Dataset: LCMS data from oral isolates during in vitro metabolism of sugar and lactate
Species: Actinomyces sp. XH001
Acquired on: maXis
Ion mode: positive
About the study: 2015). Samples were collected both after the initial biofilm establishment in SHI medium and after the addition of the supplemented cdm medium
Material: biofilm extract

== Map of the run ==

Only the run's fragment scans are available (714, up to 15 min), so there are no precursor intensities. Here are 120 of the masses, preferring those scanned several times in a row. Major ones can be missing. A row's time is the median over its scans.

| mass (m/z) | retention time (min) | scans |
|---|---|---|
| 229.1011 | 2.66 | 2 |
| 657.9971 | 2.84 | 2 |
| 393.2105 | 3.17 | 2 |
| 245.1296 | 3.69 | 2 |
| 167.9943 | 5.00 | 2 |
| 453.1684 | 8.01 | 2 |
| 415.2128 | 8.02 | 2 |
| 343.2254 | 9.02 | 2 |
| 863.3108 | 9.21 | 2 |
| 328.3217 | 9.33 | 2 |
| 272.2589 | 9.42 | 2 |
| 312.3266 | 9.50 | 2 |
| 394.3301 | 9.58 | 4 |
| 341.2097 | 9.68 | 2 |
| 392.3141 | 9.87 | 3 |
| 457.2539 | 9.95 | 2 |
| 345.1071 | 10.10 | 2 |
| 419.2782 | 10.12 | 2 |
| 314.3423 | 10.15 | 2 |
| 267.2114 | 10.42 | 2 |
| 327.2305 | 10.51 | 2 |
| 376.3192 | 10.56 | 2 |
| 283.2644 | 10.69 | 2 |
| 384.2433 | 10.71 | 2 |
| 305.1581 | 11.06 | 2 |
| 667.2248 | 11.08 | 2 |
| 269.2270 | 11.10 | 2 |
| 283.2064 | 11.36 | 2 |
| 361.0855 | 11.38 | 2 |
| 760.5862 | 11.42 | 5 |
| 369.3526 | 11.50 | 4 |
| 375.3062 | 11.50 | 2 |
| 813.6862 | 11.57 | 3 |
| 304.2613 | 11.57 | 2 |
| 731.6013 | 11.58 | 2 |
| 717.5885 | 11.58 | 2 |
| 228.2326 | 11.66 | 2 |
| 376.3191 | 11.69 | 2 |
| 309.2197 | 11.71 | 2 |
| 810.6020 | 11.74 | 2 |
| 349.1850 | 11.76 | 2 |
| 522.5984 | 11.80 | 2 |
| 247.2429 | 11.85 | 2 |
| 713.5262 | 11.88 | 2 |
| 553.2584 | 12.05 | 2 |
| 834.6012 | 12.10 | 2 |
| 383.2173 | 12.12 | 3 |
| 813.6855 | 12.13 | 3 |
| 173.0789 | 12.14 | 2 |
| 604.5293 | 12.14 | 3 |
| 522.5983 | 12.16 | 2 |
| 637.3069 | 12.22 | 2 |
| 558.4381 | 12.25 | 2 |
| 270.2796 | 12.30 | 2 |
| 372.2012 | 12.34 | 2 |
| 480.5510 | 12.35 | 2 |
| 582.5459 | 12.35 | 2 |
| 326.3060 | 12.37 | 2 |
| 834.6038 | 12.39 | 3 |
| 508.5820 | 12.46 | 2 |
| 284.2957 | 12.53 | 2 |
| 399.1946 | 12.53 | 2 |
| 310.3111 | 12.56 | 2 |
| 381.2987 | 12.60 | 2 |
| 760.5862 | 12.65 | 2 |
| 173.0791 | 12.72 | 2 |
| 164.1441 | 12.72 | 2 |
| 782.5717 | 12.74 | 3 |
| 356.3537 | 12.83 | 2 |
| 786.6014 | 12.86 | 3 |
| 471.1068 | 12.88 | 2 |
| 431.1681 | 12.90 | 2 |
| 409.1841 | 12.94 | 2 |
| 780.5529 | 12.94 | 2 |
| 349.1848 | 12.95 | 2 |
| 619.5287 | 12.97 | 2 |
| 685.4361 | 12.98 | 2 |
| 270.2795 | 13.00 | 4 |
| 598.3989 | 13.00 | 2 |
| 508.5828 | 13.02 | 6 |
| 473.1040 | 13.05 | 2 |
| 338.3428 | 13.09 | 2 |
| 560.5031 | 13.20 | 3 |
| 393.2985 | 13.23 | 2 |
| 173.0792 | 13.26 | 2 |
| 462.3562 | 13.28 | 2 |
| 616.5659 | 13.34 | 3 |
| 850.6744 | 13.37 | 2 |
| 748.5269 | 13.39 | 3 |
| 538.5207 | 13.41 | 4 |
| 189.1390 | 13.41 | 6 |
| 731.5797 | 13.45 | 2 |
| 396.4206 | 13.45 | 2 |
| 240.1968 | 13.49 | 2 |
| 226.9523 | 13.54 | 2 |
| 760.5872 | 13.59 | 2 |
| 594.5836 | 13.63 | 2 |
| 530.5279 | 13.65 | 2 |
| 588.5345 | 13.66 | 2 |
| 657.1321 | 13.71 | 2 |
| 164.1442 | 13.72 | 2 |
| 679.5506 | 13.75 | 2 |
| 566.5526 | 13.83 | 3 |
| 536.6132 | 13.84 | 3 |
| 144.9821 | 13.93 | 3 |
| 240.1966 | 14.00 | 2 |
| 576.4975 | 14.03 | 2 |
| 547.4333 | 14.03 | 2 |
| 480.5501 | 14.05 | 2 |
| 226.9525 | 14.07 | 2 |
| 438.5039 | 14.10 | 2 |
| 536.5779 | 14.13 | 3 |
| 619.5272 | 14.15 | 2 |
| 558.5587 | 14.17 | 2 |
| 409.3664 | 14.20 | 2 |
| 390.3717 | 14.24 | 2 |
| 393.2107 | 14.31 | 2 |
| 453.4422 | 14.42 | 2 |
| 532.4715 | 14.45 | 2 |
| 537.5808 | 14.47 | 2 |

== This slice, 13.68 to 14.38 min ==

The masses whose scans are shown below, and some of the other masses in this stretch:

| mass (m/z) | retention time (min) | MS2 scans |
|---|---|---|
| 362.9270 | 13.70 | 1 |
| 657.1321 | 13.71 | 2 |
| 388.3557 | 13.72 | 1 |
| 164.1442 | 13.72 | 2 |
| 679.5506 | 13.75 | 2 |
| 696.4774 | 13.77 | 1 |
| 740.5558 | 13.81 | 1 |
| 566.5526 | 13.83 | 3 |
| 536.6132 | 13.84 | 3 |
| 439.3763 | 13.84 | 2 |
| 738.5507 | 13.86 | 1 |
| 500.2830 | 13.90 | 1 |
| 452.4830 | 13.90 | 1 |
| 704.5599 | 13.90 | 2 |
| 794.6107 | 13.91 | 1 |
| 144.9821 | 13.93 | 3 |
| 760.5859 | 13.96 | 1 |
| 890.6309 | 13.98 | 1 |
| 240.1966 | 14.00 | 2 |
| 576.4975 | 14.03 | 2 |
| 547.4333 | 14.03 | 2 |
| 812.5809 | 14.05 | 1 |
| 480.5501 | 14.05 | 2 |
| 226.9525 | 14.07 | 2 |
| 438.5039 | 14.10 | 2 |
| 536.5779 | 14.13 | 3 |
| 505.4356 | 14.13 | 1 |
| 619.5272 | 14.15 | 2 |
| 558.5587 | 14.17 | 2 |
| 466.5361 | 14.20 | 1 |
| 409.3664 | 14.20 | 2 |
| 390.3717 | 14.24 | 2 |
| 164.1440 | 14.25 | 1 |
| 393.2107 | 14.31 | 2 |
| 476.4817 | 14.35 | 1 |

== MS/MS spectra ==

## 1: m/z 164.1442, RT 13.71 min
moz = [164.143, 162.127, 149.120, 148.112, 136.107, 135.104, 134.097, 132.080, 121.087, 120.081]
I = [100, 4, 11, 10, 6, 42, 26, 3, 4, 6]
C11H18N+; most likely C11H17N as [M+H]+. No structure assigned. Likely class: Pyridines and derivatives.
Fragment ions: 120.081 C8H10N+ | 134.097 C9H12N+ | 148.112 C10H14N+ | 164.143 C11H18N+ (precursor)

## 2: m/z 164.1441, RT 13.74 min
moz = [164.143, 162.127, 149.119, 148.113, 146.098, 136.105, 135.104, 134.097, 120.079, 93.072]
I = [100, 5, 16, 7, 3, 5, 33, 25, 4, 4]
C11H18N+; most likely C11H17N as [M+H]+. No structure assigned.
Fragment ions: 120.079 C8H10N+ | 134.097 C9H12N+ | 148.113 C10H14N+ | 164.143 C11H18N+ (precursor)

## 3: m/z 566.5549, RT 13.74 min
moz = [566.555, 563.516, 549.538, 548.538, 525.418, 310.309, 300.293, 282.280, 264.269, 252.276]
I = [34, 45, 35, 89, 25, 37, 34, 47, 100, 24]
ceramide; Cer 18:1;O2/18:0; C36H71NO3; [M+H]+.
Fragment ions: 264.269 C18H34N+ | 282.280 C18H36NO+ | 310.309 C20H40NO+ | 548.538 C36H70NO2+ | 566.555 C36H72NO3+ (precursor)

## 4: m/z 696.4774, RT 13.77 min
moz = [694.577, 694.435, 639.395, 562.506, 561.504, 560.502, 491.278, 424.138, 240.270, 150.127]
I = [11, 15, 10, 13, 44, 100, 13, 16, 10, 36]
Unassigned.

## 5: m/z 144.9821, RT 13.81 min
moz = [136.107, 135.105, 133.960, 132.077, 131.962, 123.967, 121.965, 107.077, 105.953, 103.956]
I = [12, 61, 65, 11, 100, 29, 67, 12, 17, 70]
Likely inorganic or metal-containing ion.

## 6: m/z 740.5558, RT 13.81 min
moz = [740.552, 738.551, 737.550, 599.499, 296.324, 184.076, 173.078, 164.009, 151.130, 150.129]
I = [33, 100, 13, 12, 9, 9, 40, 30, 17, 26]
Low-mass fragments fit 150.129 C10H16N+.

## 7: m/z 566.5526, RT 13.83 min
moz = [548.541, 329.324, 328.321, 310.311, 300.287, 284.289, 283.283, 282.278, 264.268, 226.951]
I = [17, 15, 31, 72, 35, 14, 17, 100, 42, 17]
[M+H]+ of Cer 18:1;O2/18:0, C36H71NO3 (rule-based lipid annotation).
Fragment ions: 264.268 C18H34N+ | 282.278 C18H36NO+ | 300.287 C18H38NO2+ | 310.311 C20H40NO+ | 328.321 C20H42NO2+ | 548.541 C36H70NO2+

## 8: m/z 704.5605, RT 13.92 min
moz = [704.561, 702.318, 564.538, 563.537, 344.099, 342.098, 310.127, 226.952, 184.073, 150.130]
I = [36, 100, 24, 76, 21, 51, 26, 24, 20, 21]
Tentative composition C39H79NO7P+.

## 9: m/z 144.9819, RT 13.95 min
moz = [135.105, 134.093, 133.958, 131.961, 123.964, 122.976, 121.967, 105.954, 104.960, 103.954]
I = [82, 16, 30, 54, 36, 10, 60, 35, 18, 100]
Likely inorganic or metal-containing ion.

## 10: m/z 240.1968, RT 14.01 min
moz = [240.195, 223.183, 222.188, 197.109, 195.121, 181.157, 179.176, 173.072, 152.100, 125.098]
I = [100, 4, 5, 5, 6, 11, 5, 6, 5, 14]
Tentative composition C14H26NO2+. This scan alone may not settle the call.

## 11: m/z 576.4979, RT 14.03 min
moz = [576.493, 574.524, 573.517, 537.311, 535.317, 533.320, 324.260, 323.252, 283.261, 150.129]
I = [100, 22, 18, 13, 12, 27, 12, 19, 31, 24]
Tentative composition C34H67NNaO4+. This ion alone may not settle the call.

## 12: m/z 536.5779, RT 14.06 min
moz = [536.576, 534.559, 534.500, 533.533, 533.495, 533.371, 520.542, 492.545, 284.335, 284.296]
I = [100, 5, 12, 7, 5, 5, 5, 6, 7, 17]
Tentative composition C36H74NO+.

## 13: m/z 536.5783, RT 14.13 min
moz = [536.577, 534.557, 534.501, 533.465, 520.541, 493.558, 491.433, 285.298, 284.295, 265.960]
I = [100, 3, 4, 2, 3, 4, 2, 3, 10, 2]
Tentative composition C36H74NO+.

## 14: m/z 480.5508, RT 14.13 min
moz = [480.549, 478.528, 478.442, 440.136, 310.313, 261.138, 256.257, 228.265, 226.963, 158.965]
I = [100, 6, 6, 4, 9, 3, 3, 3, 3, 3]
Not annotated.

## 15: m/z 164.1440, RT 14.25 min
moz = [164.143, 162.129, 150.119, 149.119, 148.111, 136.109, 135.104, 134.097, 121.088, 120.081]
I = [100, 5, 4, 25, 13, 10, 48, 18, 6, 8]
C11H18N+; most likely C11H17N as [M+H]+. No structure assigned. Likely class: Pyridines and derivatives.
Fragment ions: 120.081 C8H10N+ | 134.097 C9H12N+ | 148.111 C10H14N+ | 164.143 C11H18N+ (precursor)

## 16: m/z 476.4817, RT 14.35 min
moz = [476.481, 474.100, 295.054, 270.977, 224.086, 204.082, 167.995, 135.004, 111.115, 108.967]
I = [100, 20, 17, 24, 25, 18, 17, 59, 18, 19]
Low-mass fragments fit 111.115 C8H15+.

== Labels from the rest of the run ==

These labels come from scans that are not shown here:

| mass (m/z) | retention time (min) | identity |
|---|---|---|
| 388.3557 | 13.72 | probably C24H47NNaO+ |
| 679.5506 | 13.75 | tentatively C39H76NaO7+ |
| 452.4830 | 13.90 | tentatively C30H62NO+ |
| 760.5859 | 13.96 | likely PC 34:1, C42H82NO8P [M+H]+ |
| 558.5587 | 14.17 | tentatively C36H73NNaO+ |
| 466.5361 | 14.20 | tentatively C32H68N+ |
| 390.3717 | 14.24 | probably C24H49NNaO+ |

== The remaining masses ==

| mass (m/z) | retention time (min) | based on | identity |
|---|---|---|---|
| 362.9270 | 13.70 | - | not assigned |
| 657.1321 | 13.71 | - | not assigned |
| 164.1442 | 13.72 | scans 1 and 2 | probably C11H17N [M+H]+ |
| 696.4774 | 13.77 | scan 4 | not assigned |
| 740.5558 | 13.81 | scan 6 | not assigned |
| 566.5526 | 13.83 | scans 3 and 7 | Cer 18:1;O2/18:0, C36H71NO3 [M+H]+ |
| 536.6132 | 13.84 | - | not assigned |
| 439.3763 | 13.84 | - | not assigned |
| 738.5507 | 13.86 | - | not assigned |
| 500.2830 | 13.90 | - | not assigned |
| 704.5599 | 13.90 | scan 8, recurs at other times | tentatively C39H79NO7P+ (perhaps background, or a peak's tail) |
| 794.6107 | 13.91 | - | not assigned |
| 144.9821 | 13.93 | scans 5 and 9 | probably an inorganic or metal-containing ion |
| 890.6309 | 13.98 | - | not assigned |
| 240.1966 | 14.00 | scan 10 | tentatively C14H26NO2+ |
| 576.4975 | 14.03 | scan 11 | tentatively C34H67NNaO4+ |
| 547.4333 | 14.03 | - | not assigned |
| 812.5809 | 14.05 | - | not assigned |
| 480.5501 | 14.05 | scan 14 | not assigned |
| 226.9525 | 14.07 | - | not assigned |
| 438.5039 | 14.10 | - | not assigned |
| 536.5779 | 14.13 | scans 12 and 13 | tentatively C36H74NO+ |
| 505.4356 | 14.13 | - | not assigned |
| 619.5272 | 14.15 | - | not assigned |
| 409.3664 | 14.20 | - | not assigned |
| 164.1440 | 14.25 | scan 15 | probably C11H17N [M+H]+ |
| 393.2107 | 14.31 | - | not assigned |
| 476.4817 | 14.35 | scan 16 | not assigned |